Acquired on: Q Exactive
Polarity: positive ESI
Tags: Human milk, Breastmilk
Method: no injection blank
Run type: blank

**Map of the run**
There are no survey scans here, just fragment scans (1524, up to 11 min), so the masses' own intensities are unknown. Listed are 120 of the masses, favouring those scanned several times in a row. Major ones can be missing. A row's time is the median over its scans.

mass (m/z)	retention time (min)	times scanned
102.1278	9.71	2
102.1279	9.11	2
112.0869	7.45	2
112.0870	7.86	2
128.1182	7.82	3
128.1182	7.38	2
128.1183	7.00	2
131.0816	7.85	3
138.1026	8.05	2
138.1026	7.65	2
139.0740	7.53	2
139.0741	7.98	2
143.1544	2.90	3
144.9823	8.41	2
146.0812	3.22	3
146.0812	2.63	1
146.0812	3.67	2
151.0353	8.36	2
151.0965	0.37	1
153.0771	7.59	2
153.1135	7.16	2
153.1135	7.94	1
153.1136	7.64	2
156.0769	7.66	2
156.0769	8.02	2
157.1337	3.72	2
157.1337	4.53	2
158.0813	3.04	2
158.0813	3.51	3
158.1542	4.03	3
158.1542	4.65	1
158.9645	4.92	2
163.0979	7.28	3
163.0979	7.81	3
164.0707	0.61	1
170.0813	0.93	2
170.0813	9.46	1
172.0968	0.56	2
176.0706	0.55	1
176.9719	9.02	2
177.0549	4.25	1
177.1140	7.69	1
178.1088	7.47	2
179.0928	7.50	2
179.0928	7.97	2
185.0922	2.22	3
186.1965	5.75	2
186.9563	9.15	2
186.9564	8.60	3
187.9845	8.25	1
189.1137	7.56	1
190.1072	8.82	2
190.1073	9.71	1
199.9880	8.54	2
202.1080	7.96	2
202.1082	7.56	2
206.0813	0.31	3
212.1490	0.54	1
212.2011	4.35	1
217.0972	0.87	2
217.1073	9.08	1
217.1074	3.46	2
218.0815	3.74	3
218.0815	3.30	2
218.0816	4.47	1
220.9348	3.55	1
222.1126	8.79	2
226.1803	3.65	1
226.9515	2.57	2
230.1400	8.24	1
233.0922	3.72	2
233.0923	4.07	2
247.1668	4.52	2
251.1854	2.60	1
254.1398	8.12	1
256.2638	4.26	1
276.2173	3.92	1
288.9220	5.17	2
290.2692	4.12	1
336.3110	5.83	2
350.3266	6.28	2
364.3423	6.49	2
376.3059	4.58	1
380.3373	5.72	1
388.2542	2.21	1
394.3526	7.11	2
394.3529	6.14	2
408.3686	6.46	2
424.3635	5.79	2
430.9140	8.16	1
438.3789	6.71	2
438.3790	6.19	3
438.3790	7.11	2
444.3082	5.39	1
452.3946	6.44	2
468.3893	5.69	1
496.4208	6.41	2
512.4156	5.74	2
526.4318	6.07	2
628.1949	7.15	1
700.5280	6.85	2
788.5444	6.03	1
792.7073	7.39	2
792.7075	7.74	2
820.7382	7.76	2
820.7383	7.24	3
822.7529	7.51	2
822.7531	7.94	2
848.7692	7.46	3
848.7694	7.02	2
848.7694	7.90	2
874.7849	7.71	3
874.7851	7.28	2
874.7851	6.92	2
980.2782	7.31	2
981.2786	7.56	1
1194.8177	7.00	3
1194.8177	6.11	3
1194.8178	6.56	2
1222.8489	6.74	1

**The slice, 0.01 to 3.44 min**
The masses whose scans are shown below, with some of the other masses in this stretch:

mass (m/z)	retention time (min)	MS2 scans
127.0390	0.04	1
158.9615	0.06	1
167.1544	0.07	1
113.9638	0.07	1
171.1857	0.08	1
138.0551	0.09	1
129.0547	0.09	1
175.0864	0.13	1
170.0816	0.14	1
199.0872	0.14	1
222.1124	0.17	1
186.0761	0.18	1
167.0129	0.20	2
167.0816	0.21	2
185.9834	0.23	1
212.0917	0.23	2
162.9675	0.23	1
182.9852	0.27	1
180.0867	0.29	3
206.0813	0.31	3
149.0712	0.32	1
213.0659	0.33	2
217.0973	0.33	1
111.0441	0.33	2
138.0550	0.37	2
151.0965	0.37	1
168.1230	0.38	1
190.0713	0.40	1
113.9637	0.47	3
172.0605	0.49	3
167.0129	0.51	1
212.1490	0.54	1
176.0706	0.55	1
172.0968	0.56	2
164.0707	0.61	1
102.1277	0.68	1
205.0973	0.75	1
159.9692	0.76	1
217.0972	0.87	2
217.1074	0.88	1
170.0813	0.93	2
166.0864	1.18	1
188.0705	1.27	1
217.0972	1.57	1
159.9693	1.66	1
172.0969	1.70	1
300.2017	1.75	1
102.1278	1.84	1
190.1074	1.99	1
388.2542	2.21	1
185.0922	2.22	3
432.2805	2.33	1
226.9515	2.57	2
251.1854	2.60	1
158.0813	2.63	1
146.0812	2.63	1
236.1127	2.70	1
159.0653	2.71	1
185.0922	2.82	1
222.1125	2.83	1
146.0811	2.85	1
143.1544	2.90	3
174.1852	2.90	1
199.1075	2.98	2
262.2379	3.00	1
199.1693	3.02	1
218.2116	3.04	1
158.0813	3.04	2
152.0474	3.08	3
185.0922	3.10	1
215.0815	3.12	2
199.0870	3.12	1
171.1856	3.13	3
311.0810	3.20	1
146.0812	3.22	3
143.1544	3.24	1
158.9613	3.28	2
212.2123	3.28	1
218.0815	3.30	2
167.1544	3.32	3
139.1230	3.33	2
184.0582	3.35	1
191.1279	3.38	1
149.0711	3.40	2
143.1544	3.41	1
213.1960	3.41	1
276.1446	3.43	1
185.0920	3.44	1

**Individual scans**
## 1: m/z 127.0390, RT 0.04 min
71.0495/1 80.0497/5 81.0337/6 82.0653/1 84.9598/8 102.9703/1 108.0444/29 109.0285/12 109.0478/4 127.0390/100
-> Composition C6H7O3+; not identified further.

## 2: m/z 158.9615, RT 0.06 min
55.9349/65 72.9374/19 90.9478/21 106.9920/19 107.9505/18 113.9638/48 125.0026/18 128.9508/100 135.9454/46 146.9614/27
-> Likely salt cluster ion.

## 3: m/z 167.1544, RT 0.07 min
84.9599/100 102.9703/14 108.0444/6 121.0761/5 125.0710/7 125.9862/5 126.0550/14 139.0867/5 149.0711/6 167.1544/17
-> No confident match or formula.

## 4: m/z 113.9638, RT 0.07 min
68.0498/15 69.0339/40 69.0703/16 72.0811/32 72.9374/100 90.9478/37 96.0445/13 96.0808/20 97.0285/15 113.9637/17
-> Reads as iron adduct ion (FeC2H4NO+). A better scan would help confirm this.

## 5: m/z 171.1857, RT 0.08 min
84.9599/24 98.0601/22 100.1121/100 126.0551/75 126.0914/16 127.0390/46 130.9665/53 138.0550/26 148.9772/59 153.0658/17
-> Composition C10H23N2+; not identified further. A better scan would help confirm this. Some main peaks are unassigned, so the spectrum may be mixed.

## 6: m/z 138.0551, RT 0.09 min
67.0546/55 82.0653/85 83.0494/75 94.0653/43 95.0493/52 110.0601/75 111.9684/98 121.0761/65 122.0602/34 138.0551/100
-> Composition C7H8NO2+; not identified further.
Assigned peaks:
67.0546: C5H7+ (C2HNO2 lost)
82.0653: C5H8N+ (C2O2 lost)
83.0494: C5H7O+ (C2HNO lost)
94.0653: C6H8N+ (CO2 lost)
95.0493: C6H7O+ (HNCO lost)
110.0601: C6H8NO+ (CO lost)
138.0551: precursor

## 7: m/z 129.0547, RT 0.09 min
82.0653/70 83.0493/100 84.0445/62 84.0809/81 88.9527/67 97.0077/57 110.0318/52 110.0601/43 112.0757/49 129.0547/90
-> Losses from the precursor: CH2O2 to 83.0493. By mass alone: 84.0445 C4H6NO+, 83.0493 C5H7O+.

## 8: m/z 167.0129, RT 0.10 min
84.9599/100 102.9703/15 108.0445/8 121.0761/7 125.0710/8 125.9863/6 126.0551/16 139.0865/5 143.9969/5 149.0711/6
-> Reads as calcium adduct ion (CaC5H7N2O2+).

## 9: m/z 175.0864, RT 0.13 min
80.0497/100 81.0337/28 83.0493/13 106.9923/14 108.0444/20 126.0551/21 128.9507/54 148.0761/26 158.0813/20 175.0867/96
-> Tentative composition C10H11N2O+. A better scan would help confirm this.

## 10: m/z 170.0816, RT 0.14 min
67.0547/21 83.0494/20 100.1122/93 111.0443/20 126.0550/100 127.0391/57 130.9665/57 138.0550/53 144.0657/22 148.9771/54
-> Tentative composition C8H12NO3+. A better scan would help confirm this.
Assigned peaks:
67.0547: C5H7+
83.0494: C5H7O+ (C3H5NO2 lost)
111.0443: C6H7O2+ (C2H5NO lost)
126.0550: C6H8NO2+ (C2H4O lost)
127.0391: C6H7O3+ (C2H5N lost)
138.0550: C7H8NO2+ (CH4O lost)
144.0657: C6H10NO3+ (C2H2 lost)

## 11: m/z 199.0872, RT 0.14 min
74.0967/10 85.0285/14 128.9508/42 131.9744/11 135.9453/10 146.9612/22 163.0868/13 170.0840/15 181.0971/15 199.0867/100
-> Not annotated.

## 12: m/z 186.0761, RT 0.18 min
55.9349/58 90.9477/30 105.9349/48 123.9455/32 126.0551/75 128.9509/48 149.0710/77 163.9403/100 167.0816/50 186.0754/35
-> Composition C8H12NO4+; not identified further. A better scan would help confirm this. Some main peaks are unassigned, so the spectrum may be mixed.

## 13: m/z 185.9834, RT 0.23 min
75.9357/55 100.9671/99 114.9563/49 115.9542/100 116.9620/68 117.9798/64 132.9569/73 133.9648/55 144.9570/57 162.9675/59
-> Likely inorganic or metal-containing ion.

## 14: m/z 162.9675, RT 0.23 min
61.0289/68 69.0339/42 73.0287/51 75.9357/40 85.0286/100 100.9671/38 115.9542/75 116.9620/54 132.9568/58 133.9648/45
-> Likely inorganic or metal-containing ion. A better scan would help confirm this.

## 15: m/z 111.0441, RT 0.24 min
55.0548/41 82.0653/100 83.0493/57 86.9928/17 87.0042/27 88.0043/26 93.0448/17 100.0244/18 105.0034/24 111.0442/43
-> Likely formula C6H6O2 ([M+H]+, ion C6H7O2+).

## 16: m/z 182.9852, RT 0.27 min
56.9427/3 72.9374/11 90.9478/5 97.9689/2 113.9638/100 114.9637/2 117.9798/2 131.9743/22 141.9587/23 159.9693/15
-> Likely inorganic or metal-containing ion.

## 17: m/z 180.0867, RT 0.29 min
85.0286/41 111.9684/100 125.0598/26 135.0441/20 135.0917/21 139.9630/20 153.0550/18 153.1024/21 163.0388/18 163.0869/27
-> Tentative composition C6H14NO5+. Some main peaks are unassigned, so the spectrum may be mixed.

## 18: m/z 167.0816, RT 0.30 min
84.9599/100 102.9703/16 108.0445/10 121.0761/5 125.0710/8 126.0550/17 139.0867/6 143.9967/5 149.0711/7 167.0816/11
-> Likely formula C8H10N2O2 ([M+H]+, ion C8H11N2O2+). Some main peaks are unassigned, so the spectrum may be mixed.

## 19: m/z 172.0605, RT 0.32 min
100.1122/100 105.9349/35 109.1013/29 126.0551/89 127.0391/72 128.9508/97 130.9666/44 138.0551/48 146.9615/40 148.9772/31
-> Composition C7H10NO4+; not identified further. A better scan would help confirm this. Some main peaks are unassigned, so the spectrum may be mixed.

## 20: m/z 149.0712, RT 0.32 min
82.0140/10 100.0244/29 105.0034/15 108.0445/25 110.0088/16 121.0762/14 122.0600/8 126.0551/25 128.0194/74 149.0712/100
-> Composition C8H9N2O+; not identified further. A better scan would help confirm this. Some main peaks are unassigned, so the spectrum may be mixed.

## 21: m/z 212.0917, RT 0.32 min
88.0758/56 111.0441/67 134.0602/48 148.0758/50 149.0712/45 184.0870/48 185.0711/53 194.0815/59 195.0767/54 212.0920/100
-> Losses from the precursor: H2O to 194.0815, CH2O2 + H2O to 148.0758. Formula candidates: C10H14NO4+, score 0.87. If right, neutral C10H13NO4, [M+H]+. Under C10H14NO4+: fragments: 194.0815 C10H12NO3+, 148.0758 C9H10NO+, 134.0602 C8H8NO+, 111.0441 C6H7O2+, 88.0758 C4H10NO+.

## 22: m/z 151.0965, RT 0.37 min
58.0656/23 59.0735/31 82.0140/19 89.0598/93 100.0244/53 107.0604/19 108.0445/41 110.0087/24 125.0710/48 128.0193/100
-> Likely formula C6H14O4 ([M+H]+, ion C6H15O4+). Some main peaks are unassigned, so the spectrum may be mixed.

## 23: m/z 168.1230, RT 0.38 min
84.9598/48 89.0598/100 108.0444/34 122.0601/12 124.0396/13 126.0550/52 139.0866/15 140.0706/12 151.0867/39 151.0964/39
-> Comes out with scan 22, and the two masses fit one molecule, C6H14O4, as [M+H]+ there and [M+NH4]+ here. That would make the ion C6H18NO4+.

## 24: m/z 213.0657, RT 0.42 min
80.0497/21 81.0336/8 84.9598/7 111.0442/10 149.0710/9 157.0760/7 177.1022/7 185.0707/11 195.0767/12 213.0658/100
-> Tentative composition C12H9N2O2+.

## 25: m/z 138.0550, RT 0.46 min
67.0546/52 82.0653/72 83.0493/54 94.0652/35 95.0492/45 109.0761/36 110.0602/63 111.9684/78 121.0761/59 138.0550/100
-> Composition C7H8NO2+; not identified further.
Assigned peaks:
67.0546: C5H7+ (C2HNO2 lost)
82.0653: C5H8N+ (C2O2 lost)
83.0493: C5H7O+ (C2HNO lost)
94.0652: C6H8N+ (CO2 lost)
95.0492: C6H7O+ (HNCO lost)
110.0602: C6H8NO+ (CO lost)
138.0550: precursor

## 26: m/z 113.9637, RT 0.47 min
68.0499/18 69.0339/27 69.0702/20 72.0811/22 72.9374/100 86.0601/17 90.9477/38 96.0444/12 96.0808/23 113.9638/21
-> Reads as iron adduct ion (FeC2H4NO+).

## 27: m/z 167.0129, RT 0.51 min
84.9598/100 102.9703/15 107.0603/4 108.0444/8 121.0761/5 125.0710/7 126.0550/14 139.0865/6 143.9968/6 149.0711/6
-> Reads as calcium adduct ion (CaC5H7N2O2+).

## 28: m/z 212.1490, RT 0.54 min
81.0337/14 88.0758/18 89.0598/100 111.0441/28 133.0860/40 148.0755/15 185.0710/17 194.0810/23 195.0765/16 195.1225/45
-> Tentative composition C8H22NO5+.
Assigned peaks:
81.0337: C5H5O+
88.0758: C4H10NO+
89.0598: C4H9O2+
111.0441: C6H7O2+
133.0860: C6H13O3+
195.1225: C8H19O5+ (NH3 lost)

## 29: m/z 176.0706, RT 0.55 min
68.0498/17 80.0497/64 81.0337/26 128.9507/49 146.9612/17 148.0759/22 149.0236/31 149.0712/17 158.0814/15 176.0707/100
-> Tentative composition C10H10NO2+. A better scan would help confirm this.

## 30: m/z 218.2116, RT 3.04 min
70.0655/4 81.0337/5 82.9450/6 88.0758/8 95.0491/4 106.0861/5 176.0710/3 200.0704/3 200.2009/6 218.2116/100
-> Composition C12H28NO2+; not identified further.

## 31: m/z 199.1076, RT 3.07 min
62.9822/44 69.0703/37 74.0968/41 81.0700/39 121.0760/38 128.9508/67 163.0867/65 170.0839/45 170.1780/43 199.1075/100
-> Likely formula C9H14N2O3 ([M+H]+, ion C9H15N2O3+). A better scan would help confirm this.
Assigned peaks:
69.0703: C5H9+
74.0968: C4H12N+
81.0700: C6H9+
121.0760: C7H9N2+ (C2H6O3 lost)
163.0867: C9H11N2O+ (2 H2O lost)
199.1075: precursor

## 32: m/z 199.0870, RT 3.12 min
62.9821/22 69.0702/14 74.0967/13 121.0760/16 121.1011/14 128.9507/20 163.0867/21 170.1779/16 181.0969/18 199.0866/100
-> Tentative composition C12H11N2O+. A better scan would help confirm this.

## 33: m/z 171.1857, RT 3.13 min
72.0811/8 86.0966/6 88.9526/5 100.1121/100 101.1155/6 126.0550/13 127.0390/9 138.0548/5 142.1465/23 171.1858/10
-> Likely formula C10H22N2 ([M+H]+, ion C10H23N2+).
Assigned peaks:
72.0811: C4H10N+ (C6H13N lost)
86.0966: C5H12N+ (C5H11N lost)
100.1121: C6H14N+ (C4H9N lost)
171.1858: precursor

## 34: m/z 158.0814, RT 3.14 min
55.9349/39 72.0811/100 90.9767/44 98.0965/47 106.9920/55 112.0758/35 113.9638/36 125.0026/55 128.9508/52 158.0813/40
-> Likely formula C7H11NO3 ([M+H]+, ion C7H12NO3+). Some main peaks are unassigned, so the spectrum may be mixed.

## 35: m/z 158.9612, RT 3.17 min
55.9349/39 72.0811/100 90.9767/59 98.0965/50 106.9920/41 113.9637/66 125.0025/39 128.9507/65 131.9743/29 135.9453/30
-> Likely inorganic or metal-containing ion.

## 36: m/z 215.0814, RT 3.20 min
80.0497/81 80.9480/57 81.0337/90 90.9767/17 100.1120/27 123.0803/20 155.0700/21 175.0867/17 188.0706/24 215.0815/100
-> Composition C12H11N2O2+; not identified further. A better scan would help confirm this.
Assigned peaks:
80.0497: C5H6N+
81.0337: C5H5O+
188.0706: C11H10NO2+ (HCN lost)
215.0815: precursor

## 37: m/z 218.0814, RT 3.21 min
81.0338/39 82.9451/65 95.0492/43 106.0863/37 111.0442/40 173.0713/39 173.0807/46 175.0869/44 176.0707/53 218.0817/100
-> Composition C12H12NO3+; not identified further. A better scan would help confirm this.

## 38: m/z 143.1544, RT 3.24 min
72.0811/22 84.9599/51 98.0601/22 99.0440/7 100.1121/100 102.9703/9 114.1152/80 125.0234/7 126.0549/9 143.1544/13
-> Likely formula C8H18N2 ([M+H]+, ion C8H19N2+).
Assigned peaks:
72.0811: C4H10N+ (C4H9N lost)
100.1121: C6H14N+ (C2H5N lost)
143.1544: precursor

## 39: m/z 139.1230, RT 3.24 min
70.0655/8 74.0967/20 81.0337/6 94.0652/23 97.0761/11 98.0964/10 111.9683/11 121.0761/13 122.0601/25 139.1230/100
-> Tentative composition C8H15N2+.
Assigned peaks:
70.0655: C4H8N+ (C4H7N lost)
74.0967: C4H12N+ (C4H3N lost)
94.0652: C6H8N+ (C2H7N lost)
97.0761: C5H9N2+ (C3H6 lost)
98.0964: C6H12N+ (C2H3N lost)
139.1230: precursor

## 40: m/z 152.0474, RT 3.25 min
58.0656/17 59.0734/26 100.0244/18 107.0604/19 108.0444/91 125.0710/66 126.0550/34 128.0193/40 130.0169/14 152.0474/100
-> By mass alone: 108.0444 C6H6NO+, 58.0656 C3H8N+.

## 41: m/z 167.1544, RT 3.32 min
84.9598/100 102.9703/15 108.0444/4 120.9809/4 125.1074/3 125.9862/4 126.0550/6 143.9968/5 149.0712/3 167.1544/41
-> Tentative composition C10H19N2+. The call may need more than this one scan. Some main peaks are unassigned, so the spectrum may be mixed.

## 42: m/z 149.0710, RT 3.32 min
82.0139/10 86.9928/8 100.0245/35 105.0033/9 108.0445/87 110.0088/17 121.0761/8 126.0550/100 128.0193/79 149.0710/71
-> Composition C8H9N2O+; not identified further. Some main peaks are unassigned, so the spectrum may be mixed.

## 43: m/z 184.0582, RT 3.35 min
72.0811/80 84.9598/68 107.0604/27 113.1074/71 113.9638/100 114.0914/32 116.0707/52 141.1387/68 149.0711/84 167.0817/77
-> Tentative composition C6H11NNaO4+. Some main peaks are unassigned, so the spectrum may be mixed.

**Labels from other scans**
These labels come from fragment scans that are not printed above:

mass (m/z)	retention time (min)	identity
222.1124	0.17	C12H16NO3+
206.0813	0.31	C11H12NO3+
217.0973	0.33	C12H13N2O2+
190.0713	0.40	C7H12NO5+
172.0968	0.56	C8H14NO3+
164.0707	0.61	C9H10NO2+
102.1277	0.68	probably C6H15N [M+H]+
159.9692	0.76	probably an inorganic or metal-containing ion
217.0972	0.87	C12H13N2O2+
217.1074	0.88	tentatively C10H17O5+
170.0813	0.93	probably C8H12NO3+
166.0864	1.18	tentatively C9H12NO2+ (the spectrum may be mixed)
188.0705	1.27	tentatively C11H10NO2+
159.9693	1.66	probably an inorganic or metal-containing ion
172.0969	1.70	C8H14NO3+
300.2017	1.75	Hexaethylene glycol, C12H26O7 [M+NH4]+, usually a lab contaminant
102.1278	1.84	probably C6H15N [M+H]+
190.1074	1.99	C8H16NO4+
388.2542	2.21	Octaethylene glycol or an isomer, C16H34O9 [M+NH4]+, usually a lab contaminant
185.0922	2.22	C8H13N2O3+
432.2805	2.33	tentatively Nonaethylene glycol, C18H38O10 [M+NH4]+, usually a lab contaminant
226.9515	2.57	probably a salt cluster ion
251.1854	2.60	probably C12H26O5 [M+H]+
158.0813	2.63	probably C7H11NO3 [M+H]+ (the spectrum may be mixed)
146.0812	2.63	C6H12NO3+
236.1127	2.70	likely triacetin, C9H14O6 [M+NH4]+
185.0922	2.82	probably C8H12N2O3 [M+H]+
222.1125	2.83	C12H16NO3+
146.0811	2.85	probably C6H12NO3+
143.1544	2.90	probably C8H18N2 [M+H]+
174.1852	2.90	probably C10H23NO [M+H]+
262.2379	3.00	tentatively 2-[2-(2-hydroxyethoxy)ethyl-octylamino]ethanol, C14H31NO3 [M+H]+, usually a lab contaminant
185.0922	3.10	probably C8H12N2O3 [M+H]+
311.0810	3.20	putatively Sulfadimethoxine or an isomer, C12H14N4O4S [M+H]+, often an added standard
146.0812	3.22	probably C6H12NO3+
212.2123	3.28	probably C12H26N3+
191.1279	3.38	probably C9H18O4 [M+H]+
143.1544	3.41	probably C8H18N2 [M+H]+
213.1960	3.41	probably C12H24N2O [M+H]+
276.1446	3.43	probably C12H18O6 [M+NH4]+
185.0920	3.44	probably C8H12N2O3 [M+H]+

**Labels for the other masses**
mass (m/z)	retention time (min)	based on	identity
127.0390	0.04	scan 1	probably C6H7O3+
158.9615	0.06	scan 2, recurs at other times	probably a salt cluster ion (perhaps background, or a peak's tail)
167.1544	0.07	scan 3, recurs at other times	unlabelled (perhaps background, or a peak's tail)
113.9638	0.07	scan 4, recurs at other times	probably an iron adduct ion (perhaps background, or a peak's tail)
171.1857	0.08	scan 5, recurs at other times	probably C10H23N2+ (the spectrum may be mixed) (perhaps background, or a peak's tail)
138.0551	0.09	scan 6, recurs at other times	C7H8NO2+ (perhaps background, or a peak's tail)
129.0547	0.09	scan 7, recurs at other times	unlabelled (perhaps background, or a peak's tail)
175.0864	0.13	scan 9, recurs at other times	tentatively C10H11N2O+ (perhaps background, or a peak's tail)
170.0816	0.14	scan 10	tentatively C8H12NO3+
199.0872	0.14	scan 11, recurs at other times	unlabelled (perhaps background, or a peak's tail)
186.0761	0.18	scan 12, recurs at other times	probably C8H12NO4+ (the spectrum may be mixed) (perhaps background, or a peak's tail)
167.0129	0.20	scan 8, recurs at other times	probably a calcium adduct ion (perhaps background, or a peak's tail)
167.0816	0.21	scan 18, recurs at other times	probably C8H10N2O2 [M+H]+ (the spectrum may be mixed) (perhaps background, or a peak's tail)
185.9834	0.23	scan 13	probably an inorganic or metal-containing ion
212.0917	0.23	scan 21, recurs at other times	unlabelled (perhaps background, or a peak's tail)
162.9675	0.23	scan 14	probably an inorganic or metal-containing ion
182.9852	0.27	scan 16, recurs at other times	probably an inorganic or metal-containing ion (perhaps background, or a peak's tail)
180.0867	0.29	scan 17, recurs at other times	tentatively C6H14NO5+ (the spectrum may be mixed) (perhaps background, or a peak's tail)
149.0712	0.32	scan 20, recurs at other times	probably C8H9N2O+ (the spectrum may be mixed) (perhaps background, or a peak's tail)
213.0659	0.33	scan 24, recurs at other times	tentatively C12H9N2O2+ (perhaps background, or a peak's tail)
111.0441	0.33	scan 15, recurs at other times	probably C6H6O2 [M+H]+ (perhaps background, or a peak's tail)
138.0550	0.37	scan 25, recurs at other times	C7H8NO2+ (perhaps background, or a peak's tail)
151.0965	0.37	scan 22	probably C6H14O4 [M+H]+ (the spectrum may be mixed)
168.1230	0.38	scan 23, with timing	probably [M+NH4]+ of the molecule that gives 151.0965 (C6H14O4)
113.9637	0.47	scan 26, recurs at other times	probably an iron adduct ion (perhaps background, or a peak's tail)
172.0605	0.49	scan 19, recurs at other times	probably C7H10NO4+ (the spectrum may be mixed) (perhaps background, or a peak's tail)
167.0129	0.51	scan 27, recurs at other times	probably a calcium adduct ion (perhaps background, or a peak's tail)
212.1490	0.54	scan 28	tentatively C8H22NO5+
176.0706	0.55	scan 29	tentatively C10H10NO2+
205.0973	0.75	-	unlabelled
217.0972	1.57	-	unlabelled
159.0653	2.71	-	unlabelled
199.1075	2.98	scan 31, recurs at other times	probably C9H14N2O3 [M+H]+ (perhaps background, or a peak's tail)
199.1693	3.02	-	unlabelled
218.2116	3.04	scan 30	probably C12H28NO2+
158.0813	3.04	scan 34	probably C7H11NO3 [M+H]+ (the spectrum may be mixed)
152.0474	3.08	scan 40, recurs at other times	unlabelled (perhaps background, or a peak's tail)
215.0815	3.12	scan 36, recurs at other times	probably C12H11N2O2+ (perhaps background, or a peak's tail)
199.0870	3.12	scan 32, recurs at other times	tentatively C12H11N2O+ (perhaps background, or a peak's tail)
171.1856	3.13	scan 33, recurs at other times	probably C10H22N2 [M+H]+ (perhaps background, or a peak's tail)
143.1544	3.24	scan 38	probably C8H18N2 [M+H]+
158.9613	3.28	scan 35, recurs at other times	probably an inorganic or metal-containing ion (perhaps background, or a peak's tail)
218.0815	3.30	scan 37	probably C12H12NO3+
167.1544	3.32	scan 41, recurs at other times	tentatively C10H19N2+ (the spectrum may be mixed) (perhaps background, or a peak's tail)
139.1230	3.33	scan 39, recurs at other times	tentatively C8H15N2+ (perhaps background, or a peak's tail)
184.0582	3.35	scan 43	tentatively C6H11NNaO4+ (the spectrum may be mixed)
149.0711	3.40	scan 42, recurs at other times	probably C8H9N2O+ (the spectrum may be mixed) (perhaps background, or a peak's tail)

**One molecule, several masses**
- At 0.37 min, 2 masses probably come from one molecule, C6H14O4: 151.0965 [M+H]+ and 168.1230 [M+NH4]+.